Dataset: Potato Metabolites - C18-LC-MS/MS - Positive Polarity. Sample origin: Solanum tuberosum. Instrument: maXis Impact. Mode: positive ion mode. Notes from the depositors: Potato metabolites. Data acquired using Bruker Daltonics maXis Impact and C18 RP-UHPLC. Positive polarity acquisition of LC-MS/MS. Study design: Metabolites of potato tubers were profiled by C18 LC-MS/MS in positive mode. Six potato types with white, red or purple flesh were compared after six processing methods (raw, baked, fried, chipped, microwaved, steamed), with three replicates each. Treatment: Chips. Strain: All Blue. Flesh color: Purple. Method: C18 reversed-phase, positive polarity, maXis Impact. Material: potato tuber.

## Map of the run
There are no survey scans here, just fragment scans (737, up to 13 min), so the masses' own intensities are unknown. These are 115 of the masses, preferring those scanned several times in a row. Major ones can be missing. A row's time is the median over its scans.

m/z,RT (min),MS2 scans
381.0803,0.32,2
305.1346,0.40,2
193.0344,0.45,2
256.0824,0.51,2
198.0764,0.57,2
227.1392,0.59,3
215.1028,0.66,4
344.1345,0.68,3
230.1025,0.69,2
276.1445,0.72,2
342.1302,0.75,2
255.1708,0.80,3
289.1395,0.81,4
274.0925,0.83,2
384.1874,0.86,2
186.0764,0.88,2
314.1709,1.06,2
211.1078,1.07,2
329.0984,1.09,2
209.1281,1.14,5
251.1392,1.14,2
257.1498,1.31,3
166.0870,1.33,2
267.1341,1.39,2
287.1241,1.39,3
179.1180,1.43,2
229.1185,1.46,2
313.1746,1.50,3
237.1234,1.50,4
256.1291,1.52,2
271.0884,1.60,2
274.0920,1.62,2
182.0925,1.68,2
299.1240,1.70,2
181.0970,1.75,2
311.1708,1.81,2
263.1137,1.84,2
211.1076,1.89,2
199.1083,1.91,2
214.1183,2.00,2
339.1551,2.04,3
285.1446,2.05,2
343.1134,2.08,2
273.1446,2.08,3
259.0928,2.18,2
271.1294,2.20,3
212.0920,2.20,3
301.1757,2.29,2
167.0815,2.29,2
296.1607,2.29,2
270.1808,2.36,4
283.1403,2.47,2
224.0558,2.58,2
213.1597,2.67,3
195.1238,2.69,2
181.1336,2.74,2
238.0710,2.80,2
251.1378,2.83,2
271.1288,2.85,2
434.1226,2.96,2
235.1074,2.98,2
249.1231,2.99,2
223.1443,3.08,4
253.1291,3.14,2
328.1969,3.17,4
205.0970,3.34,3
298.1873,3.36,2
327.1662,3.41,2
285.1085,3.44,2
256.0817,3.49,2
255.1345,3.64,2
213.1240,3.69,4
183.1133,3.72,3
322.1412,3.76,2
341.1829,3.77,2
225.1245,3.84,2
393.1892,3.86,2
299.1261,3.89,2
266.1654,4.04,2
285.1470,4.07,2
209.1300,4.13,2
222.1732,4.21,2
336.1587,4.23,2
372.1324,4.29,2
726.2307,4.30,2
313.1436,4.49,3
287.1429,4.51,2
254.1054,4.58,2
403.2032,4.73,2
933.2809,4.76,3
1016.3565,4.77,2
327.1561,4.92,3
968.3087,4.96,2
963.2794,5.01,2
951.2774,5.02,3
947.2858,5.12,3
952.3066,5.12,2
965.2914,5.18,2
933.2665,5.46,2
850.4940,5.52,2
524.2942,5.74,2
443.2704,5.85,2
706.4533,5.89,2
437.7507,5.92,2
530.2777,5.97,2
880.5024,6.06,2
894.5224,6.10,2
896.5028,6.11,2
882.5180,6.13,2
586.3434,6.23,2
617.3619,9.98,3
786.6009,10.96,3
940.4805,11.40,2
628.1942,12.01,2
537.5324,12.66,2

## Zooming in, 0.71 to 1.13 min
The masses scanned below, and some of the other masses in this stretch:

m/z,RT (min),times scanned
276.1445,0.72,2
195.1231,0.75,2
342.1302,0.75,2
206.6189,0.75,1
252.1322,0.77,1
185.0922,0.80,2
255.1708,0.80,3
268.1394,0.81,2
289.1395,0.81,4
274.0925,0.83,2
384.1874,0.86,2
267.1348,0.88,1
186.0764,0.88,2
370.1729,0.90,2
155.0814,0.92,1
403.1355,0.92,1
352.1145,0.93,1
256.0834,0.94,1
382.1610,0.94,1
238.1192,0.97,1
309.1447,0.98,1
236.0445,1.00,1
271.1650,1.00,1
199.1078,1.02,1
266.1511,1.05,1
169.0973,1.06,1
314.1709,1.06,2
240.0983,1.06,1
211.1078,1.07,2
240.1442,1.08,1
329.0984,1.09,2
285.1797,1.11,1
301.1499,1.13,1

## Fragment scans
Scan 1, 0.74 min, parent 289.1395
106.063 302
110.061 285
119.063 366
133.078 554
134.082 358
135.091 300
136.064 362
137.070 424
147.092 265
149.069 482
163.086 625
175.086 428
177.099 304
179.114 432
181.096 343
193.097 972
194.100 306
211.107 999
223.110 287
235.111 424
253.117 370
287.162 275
Likely formula C12H20N2O6 ([M+H]+, ion C12H21N2O6+). Confidence 0.94.
Assigned peaks:
  253.117 = C12H17N2O4+ loss of 2 H2O
  211.107 = C10H15N2O3+ loss of C2H6O3
  193.097 = C10H13N2O2+
  181.096 = C9H13N2O2+
  175.086 = C10H11N2O+
  163.086 = C9H11N2O+
  147.092 = C9H11N2+
  137.070 = C7H9N2O+
  135.091 = C8H11N2+

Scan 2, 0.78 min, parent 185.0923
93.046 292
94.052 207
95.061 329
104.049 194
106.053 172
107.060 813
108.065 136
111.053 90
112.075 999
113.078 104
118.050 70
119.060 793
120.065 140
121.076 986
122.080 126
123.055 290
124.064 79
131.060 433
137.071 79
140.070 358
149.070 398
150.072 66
Likely formula C8H12N2O3 ([M+H]+, ion C8H13N2O3+). Confidence 0.97.
Assigned peaks:
  149.070 = C8H9N2O+ loss of 2 H2O
  140.070 = C7H10NO2+ loss of CH3NO
  137.071 = C7H9N2O+ loss of CH4O2
  131.060 = C8H7N2+ loss of 3 H2O
  123.055 = C6H7N2O+ loss of C2H6O2
  121.076 = C7H9N2+ loss of CH2O2 + H2O
  119.060 = C7H7N2+
  118.050 = C4H8NO3+ loss of C4H5N
  112.075 = C6H10NO+ loss of C2H3NO2
  107.060 = C6H7N2+ loss of C2H6O3
  106.053 = C6H6N2+•
  104.049 = C7H6N+
  95.061 = C5H7N2+ loss of C3H6O3
  94.052 = C5H6N2+•
Candidates for C8H12N2O3 [M+H]+, with the chance of each:
  4-pyrazin-2-ylbutane-1,2,3-triol, OCC(O)C(O)Cc1cnccn1, p=0.49
  3-[3-(hydroxymethyl)pyrazin-2-yl]propane-1,2-diol, OCc1nccnc1CC(O)CO, p=0.04
  none of these, p=0.47

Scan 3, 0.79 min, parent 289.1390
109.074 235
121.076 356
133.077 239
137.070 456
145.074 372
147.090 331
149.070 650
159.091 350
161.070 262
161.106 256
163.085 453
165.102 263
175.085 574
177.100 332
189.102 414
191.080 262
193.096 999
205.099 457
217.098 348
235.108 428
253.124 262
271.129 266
Likely formula C12H20N2O6 ([M+H]+, ion C12H21N2O6+). Confidence 0.99.
Assigned peaks:
  271.129 = C12H19N2O5+ loss of H2O
  235.108 = C12H15N2O3+ loss of 3 H2O
  217.098 = C12H13N2O2+
  193.096 = C10H13N2O2+
  191.080 = C10H11N2O2+
  189.102 = C11H13N2O+
  175.085 = C10H11N2O+
  165.102 = C9H13N2O+
  161.106 = C10H13N2+
  161.070 = C9H9N2O+
  159.091 = C10H11N2+
  149.070 = C8H9N2O+
  147.090 = C9H11N2+
  137.070 = C7H9N2O+
  133.077 = C8H9N2+
  121.076 = C7H9N2+
Candidates for C12H20N2O6 [M+H]+, with the chance of each:
  1-[5-(3,4-dihydroxybutyl)pyrazin-2-yl]butane-1,2,3,4-tetrol, OCC(O)CCc1cnc(C(O)C(O)C(O)CO)cn1, p=0.09
  4-[6-(2,3,4-trihydroxybutyl)pyrazin-2-yl]butane-1,2,3-triol, OCC(O)C(O)Cc1cncc(CC(O)C(O)CO)n1, p=0.07
  OCC(O)CC(O)c1cnc(CC(O)C(O)CO)cn1, p=0.04
  4-[5-(2,3,4-trihydroxybutyl)pyrazin-2-yl]butane-1,2,3-triol, OCC(O)C(O)Cc1cnc(CC(O)C(O)CO)cn1 (in silico), p=0.04
  none of these, p=0.76

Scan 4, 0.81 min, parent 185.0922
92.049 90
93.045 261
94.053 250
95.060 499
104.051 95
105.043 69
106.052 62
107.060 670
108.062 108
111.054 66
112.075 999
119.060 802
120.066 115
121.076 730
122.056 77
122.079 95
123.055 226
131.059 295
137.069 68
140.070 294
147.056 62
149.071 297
Likely formula C8H12N2O3 ([M+H]+, ion C8H13N2O3+). Confidence 0.97.
Assigned peaks:
  149.071 = C8H9N2O+ loss of 2 H2O
  140.070 = C7H10NO2+ loss of CH3NO
  131.059 = C8H7N2+ loss of 3 H2O
  123.055 = C6H7N2O+ loss of C2H6O2
  121.076 = C7H9N2+ loss of CH2O2 + H2O
  119.060 = C7H7N2+
  112.075 = C6H10NO+ loss of C2H3NO2
  111.054 = C5H7N2O+ loss of C3H6O2
  107.060 = C6H7N2+ loss of C2H6O3
  95.060 = C5H7N2+ loss of C3H6O3
  94.053 = C5H6N2+•
  93.045 = C5H5N2+ loss of C3H8O3
  92.049 = C6H6N+ loss of C2H7NO3
Candidates for C8H12N2O3 [M+H]+, with the chance of each:
  4-pyrazin-2-ylbutane-1,2,3-triol, OCC(O)C(O)Cc1cnccn1, p=0.49
  3-[3-(hydroxymethyl)pyrazin-2-yl]propane-1,2-diol, OCc1nccnc1CC(O)CO, p=0.04
  none of these, p=0.47

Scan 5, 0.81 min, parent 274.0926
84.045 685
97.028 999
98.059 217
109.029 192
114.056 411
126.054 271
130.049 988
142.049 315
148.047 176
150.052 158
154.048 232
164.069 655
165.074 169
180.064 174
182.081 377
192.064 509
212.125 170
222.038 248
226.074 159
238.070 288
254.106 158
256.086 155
Likely formula C11H15NO7 ([M+H]+, ion C11H16NO7+). Confidence 0.71.
Assigned peaks:
  238.070 = C11H12NO5+ loss of 2 H2O
  222.038 = C10H8NO5+
  192.064 = C10H10NO3+
  182.081 = C9H12NO3+ loss of C2H4O4
  164.069 = C9H10NO2+
  142.049 = C6H8NO3+
  130.049 = C5H8NO3+
  126.054 = C6H8NO2+
  114.056 = C5H8NO2+
  109.029 = C6H5O2+
  98.059 = C5H8NO+
  97.028 = C5H5O2+
  84.045 = C4H6NO+
Candidates for C11H17NO8 [M+H-H2O]+, with the chance of each:
  O=C(O)C1CCC(=O)N1CC1(O)OCC(O)C(O)C1O, p=0.08
  N-Fructosyl pyroglutamate, O=C(O)C1CCC(=O)N1CC1(O)OC(CO)C(O)C1O, p=0.07
  none of these, p=0.85

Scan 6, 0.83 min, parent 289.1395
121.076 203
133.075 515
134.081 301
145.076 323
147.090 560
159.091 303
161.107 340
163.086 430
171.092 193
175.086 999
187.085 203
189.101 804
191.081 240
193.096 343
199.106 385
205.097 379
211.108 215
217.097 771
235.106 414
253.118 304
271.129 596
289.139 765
Likely formula C12H20N2O6 ([M+H]+, ion C12H21N2O6+). Confidence 1.00.
Assigned peaks:
  289.139 = precursor
  271.129 = C12H19N2O5+ loss of H2O
  253.118 = C12H17N2O4+ loss of 2 H2O
  235.106 = C12H15N2O3+ loss of 3 H2O
  217.097 = C12H13N2O2+
  211.108 = C10H15N2O3+ loss of C2H6O3
  205.097 = C11H13N2O2+
  199.106 = C9H15N2O3+ loss of C3H6O3
  193.096 = C10H13N2O2+
  191.081 = C10H11N2O2+
  189.101 = C11H13N2O+
  187.085 = C11H11N2O+
  175.086 = C10H11N2O+
  171.092 = C11H11N2+
  163.086 = C9H11N2O+
  161.107 = C10H13N2+
  159.091 = C10H11N2+
  145.076 = C9H9N2+
  134.081 = C5H12NO3+
  133.075 = C8H9N2+
  121.076 = C7H9N2+
Candidates for C12H20N2O6 [M+H]+, with the chance of each:
  4-[6-(2,3,4-trihydroxybutyl)pyrazin-2-yl]butane-1,2,3-triol, OCC(O)C(O)Cc1cncc(CC(O)C(O)CO)n1, p=0.09
  4-[5-(2,3,4-trihydroxybutyl)pyrazin-2-yl]butane-1,2,3-triol, OCC(O)C(O)Cc1cnc(CC(O)C(O)CO)cn1 (in silico), p=0.06
  none of these, p=0.85

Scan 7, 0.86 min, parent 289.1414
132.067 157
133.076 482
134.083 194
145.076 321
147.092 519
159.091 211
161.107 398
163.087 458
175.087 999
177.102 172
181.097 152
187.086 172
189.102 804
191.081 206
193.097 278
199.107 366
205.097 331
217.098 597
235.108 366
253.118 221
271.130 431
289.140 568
Likely formula C12H20N2O6 ([M+H]+, ion C12H21N2O6+). Confidence 1.00.
Assigned peaks:
  289.140 = precursor
  271.130 = C12H19N2O5+ loss of H2O
  253.118 = C12H17N2O4+ loss of 2 H2O
  235.108 = C12H15N2O3+ loss of 3 H2O
  217.098 = C12H13N2O2+
  205.097 = C11H13N2O2+
  199.107 = C9H15N2O3+ loss of C3H6O3
  193.097 = C10H13N2O2+
  191.081 = C10H11N2O2+
  189.102 = C11H13N2O+
  187.086 = C11H11N2O+
  181.097 = C9H13N2O2+
  177.102 = C10H13N2O+
  175.087 = C10H11N2O+
  163.087 = C9H11N2O+
  161.107 = C10H13N2+
  159.091 = C10H11N2+
  147.092 = C9H11N2+
  145.076 = C9H9N2+
  134.083 = C8H10N2+•
  133.076 = C8H9N2+
  132.067 = C8H8N2+•
Candidates for C12H20N2O6 [M+H]+, with the chance of each:
  4-[6-(2,3,4-trihydroxybutyl)pyrazin-2-yl]butane-1,2,3-triol, OCC(O)C(O)Cc1cncc(CC(O)C(O)CO)n1, p=0.09
  4-[5-(2,3,4-trihydroxybutyl)pyrazin-2-yl]butane-1,2,3-triol, OCC(O)C(O)Cc1cnc(CC(O)C(O)CO)cn1 (in silico), p=0.06
  none of these, p=0.85

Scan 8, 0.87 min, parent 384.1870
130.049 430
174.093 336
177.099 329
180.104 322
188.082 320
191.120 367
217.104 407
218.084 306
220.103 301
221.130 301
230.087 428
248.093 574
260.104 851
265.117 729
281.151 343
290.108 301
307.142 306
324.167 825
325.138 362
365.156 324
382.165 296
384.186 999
Likely formula C16H25N5O6 ([M+H]+, ion C16H26N5O6+). This scan alone may not settle the call. Confidence 0.80.
Assigned peaks:
  384.186 = precursor
  324.167 = C14H22N5O4+ loss of C2H4O2
  290.108 = C9H16N5O6+ loss of C7H10
  281.151 = C14H21N2O4+
  260.104 = C13H14N3O3+
  248.093 = C13H14NO4+
  230.087 = C7H12N5O4+
  220.103 = C6H14N5O4+
  218.084 = C15H10N2+•
  188.082 = C10H10N3O+
  177.099 = C5H13N4O3+
  130.049 = C5H8NO3+

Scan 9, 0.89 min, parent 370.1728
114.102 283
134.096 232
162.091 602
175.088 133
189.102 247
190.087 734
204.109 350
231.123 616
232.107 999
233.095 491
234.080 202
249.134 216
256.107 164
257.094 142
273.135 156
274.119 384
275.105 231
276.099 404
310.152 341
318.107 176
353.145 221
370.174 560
Precursor loses NH3 to 353.145, C2H4O2 to 310.152.

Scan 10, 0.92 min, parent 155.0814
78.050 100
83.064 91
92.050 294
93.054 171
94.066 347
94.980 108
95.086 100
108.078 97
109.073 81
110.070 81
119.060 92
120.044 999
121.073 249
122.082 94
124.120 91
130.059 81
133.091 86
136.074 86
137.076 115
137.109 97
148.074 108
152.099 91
Composition C7H11N2O2+; not identified further. Confidence 0.98.
Assigned peaks:
  120.044 = C7H6NO+ loss of H2O + NH3
  119.060 = C7H7N2+ loss of 2 H2O
  94.066 = C6H8N+ loss of CH3NO2
  92.050 = C6H6N+ loss of CH5NO2

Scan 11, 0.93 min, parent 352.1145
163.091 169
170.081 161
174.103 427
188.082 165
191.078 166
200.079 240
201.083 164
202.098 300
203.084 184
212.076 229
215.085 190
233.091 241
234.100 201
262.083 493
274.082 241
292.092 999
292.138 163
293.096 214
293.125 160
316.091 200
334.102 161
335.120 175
Precursor loses H2O to 334.102, C2H4O2 to 292.092. Ranked ion formulas (unconfirmed): C16H19FN3O3S+ 0.83. The first would be C16H18FN3O3S as [M+H]+. If C16H19FN3O3S+: assigned product ions: 334.102 C16H17FN3O2S+, 316.091 C16H15FN3OS+, 292.092 C14H15FN3OS+, 233.091 C12H13N2O3+, 201.083 C12H10FN2+, 170.081 C8H12NO3+, 163.091 C11H12F+.

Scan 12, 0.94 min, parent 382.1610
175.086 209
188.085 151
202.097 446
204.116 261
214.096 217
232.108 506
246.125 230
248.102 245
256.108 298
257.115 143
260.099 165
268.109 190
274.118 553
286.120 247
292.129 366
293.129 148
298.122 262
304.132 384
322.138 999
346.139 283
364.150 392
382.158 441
Best ion formula, uncertain: C17H24N3O7+. Confidence 0.63.
Assigned peaks:
  382.158 = precursor
  364.150 = C17H22N3O6+ loss of H2O
  346.139 = C17H20N3O5+ loss of 2 H2O
  322.138 = C15H20N3O5+ loss of C2H4O2
  292.129 = C14H18N3O4+ loss of C3H6O3
  286.120 = C15H16N3O3+
  274.118 = C14H16N3O3+
  268.109 = C15H14N3O2+
  260.099 = C10H16N2O6+•
  256.108 = C14H14N3O2+
  248.102 = C12H14N3O3+
  232.108 = C12H14N3O2+
  214.096 = C12H12N3O+
  204.116 = C13H16O2+•
  202.097 = C11H12N3O+
  175.086 = C10H11N2O+

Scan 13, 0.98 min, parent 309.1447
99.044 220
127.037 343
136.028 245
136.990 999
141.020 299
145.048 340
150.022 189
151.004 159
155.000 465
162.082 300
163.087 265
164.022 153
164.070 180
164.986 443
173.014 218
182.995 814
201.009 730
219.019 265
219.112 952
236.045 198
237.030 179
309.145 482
Precursor loses C6H10O4 to 163.087.

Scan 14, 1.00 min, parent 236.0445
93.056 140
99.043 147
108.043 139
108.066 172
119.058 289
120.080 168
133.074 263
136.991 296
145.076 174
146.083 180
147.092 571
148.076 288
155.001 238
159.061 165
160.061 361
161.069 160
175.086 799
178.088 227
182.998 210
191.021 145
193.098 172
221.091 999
Fragments with one fitting formula: 108.066 C3H10NO3+.

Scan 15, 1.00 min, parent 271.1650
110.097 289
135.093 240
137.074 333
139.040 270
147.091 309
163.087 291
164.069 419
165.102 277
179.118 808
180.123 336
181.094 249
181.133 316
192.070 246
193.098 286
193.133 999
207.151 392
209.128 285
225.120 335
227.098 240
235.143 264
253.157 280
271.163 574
Precursor loses 2 H2O to 235.143. Fragments with one fitting formula: 110.097 C7H12N+.

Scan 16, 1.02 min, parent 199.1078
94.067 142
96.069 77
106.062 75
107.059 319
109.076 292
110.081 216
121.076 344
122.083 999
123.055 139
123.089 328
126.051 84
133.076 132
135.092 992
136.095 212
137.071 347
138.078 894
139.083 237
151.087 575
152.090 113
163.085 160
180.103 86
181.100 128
Composition C9H15N2O3+; not identified further. Confidence 1.00.
Assigned peaks:
  151.087 = C8H11N2O+ loss of CH4O2
  138.078 = C7H10N2O+•
  137.071 = C7H9N2O+ loss of C2H6O2
  135.092 = C8H11N2+ loss of CH2O2 + H2O
  133.076 = C8H9N2+
  123.055 = C6H7N2O+ loss of C3H8O2
  122.083 = C7H10N2+•
  121.076 = C7H9N2+ loss of C2H6O3
  109.076 = C6H9N2+ loss of C3H6O3

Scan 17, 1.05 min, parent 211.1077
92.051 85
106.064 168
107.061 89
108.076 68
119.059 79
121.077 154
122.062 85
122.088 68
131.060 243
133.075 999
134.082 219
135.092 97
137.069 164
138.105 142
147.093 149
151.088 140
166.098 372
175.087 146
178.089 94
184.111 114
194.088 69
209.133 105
Likely formula C10H14N2O3 ([M+H]+, ion C10H15N2O3+). This scan alone may not settle the call. Confidence 0.80.
Assigned peaks:
  175.087 = C10H11N2O+ loss of 2 H2O
  147.093 = C9H11N2+ loss of CH2O2 + H2O
  135.092 = C8H11N2+ loss of C2H4O3
  134.082 = C5H12NO3+ loss of C5H3N
  133.075 = C8H9N2+ loss of C2H6O3
  131.060 = C8H7N2+
  121.077 = C7H9N2+ loss of C3H6O3
  107.061 = C6H7N2+

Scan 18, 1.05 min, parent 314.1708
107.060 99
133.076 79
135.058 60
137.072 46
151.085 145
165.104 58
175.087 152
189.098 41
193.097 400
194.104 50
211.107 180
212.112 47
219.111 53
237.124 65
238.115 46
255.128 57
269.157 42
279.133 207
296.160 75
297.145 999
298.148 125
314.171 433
Likely formula C14H20N2O5 ([M+NH4]+, ion C14H24N3O5+). Confidence 0.84.
Assigned peaks:
  314.171 = precursor
  297.145 = C14H21N2O5+ loss of NH3
  296.160 = C14H22N3O4+ loss of H2O
  279.133 = C14H19N2O4+ loss of H2O + NH3
  237.124 = C12H17N2O3+ loss of C2H7NO2
  211.107 = C10H15N2O3+
  193.097 = C10H13N2O2+
  151.085 = C8H11N2O+
  137.072 = C7H9N2O+
  133.076 = C8H9N2+
  107.060 = C6H7N2+

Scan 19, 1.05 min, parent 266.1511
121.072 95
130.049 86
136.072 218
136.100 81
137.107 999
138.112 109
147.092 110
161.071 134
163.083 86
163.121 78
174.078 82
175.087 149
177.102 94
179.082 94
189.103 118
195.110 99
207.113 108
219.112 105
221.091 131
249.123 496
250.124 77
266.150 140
Precursor loses NH3 to 249.123, C3H9NO2 to 175.087, C5H7NO3 to 137.107. Ranked ion formulas (unconfirmed): C13H20N3O3+ 0.82. The first would be C13H19N3O3 as [M+H]+. If C13H20N3O3+: fragments: 249.123 C13H17N2O3+, 221.091 C11H13N2O3+, 219.112 C12H15N2O2+, 207.113 C11H15N2O2+, 189.103 C11H13N2O+, 179.082 C9H11N2O2+, 177.102 C10H13N2O+, 175.087 C10H11N2O+, 161.071 C9H9N2O+, 147.092 C9H11N2+, 137.107 C8H13N2+, 136.072 C3H10N3O3+, 130.049 C5H8NO3+.

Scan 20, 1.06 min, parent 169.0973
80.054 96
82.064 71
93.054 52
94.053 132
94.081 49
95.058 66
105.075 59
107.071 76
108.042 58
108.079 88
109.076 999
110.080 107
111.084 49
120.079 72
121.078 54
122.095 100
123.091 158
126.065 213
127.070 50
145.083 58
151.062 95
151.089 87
Likely formula C8H12N2O2 ([M+H]+, ion C8H13N2O2+). Confidence 0.90.
Assigned peaks:
  123.091 = C7H11N2+ loss of CH2O2
  109.076 = C6H9N2+ loss of C2H4O2
  94.053 = C5H6N2+•

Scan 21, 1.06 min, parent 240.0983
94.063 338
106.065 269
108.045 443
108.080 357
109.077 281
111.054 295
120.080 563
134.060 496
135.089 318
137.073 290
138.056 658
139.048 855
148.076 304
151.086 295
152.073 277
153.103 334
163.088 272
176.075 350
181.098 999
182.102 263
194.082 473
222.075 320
Fragments with one fitting formula: 153.103 C8H13N2O+, 106.065 C7H8N+.

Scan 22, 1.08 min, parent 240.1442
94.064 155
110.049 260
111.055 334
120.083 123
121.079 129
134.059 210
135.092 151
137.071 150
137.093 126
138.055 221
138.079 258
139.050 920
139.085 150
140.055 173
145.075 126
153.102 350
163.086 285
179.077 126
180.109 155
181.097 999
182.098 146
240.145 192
Best ion formula, uncertain: C10H18N5O2+. The call may need more than this one scan. Confidence 0.58.
Assigned peaks:
  240.145 = precursor
  181.097 = C9H13N2O2+ loss of CH5N3
  163.086 = C9H11N2O+ loss of CH7N3O
  153.102 = C8H13N2O+ loss of C2H5N3O
  145.075 = C9H9N2+
  139.085 = C5H9N5+•
  139.050 = C6H7N2O2+
  138.079 = C7H10N2O+•
  138.055 = C7H8NO2+
  137.071 = C7H9N2O+
  135.092 = C8H11N2+
  134.059 = C8H8NO+
  111.055 = C5H7N2O+
  94.064 = C6H8N+

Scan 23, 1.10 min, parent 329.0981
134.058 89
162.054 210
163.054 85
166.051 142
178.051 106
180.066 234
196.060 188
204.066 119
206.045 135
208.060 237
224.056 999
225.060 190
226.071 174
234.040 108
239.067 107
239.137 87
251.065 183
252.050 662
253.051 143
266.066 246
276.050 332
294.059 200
Likely formula C13H16N2O8 ([M+H]+, ion C13H17N2O8+). Confidence 0.86.
Assigned peaks:
  294.059 = C13H12NO7+ loss of H2O + NH3
  276.050 = C13H10NO6+ loss of 2 H2O + NH3
  266.066 = C12H12NO6+ loss of CH5NO2
  252.050 = C11H10NO6+ loss of C2H7NO2
  251.065 = C11H11N2O5+ loss of C2H6O3
  239.067 = C10H11N2O5+ loss of C3H6O3
  234.040 = C11H8NO5+
  226.071 = C10H12NO5+
  224.056 = C10H10NO5+
  208.060 = C10H10NO4+
  206.045 = C10H8NO4+
  204.066 = C11H10NO3+
  196.060 = C9H10NO4+
  180.066 = C9H10NO3+
  166.051 = C8H8NO3+
  162.054 = C9H8NO2+

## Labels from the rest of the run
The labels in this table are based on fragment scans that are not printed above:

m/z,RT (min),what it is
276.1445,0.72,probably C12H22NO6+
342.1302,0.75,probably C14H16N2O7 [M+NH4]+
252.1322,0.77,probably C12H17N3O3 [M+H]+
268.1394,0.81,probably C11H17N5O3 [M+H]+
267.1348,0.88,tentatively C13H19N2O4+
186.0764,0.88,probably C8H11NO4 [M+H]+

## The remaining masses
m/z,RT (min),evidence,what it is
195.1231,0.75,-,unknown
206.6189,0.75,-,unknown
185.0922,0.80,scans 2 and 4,probably C8H12N2O3 [M+H]+
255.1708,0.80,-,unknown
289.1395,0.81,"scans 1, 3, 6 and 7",probably C12H20N2O6 [M+H]+
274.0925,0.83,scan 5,probably C11H15NO7 [M+H]+
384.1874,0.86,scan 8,probably C16H25N5O6 [M+H]+
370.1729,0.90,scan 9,unknown
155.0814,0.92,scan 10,C7H11N2O2+
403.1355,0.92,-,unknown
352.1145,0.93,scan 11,unknown
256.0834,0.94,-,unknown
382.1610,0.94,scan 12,tentatively C17H24N3O7+
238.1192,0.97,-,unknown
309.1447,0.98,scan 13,unknown
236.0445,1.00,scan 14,unknown
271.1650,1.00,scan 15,unknown
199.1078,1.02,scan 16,C9H15N2O3+
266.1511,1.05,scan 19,unknown
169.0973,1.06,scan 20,probably C8H12N2O2 [M+H]+
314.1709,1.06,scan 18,probably C14H20N2O5 [M+NH4]+
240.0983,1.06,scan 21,unknown
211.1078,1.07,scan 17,probably C10H14N2O3 [M+H]+
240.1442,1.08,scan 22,tentatively C10H18N5O2+
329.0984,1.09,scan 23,probably C13H16N2O8 [M+H]+
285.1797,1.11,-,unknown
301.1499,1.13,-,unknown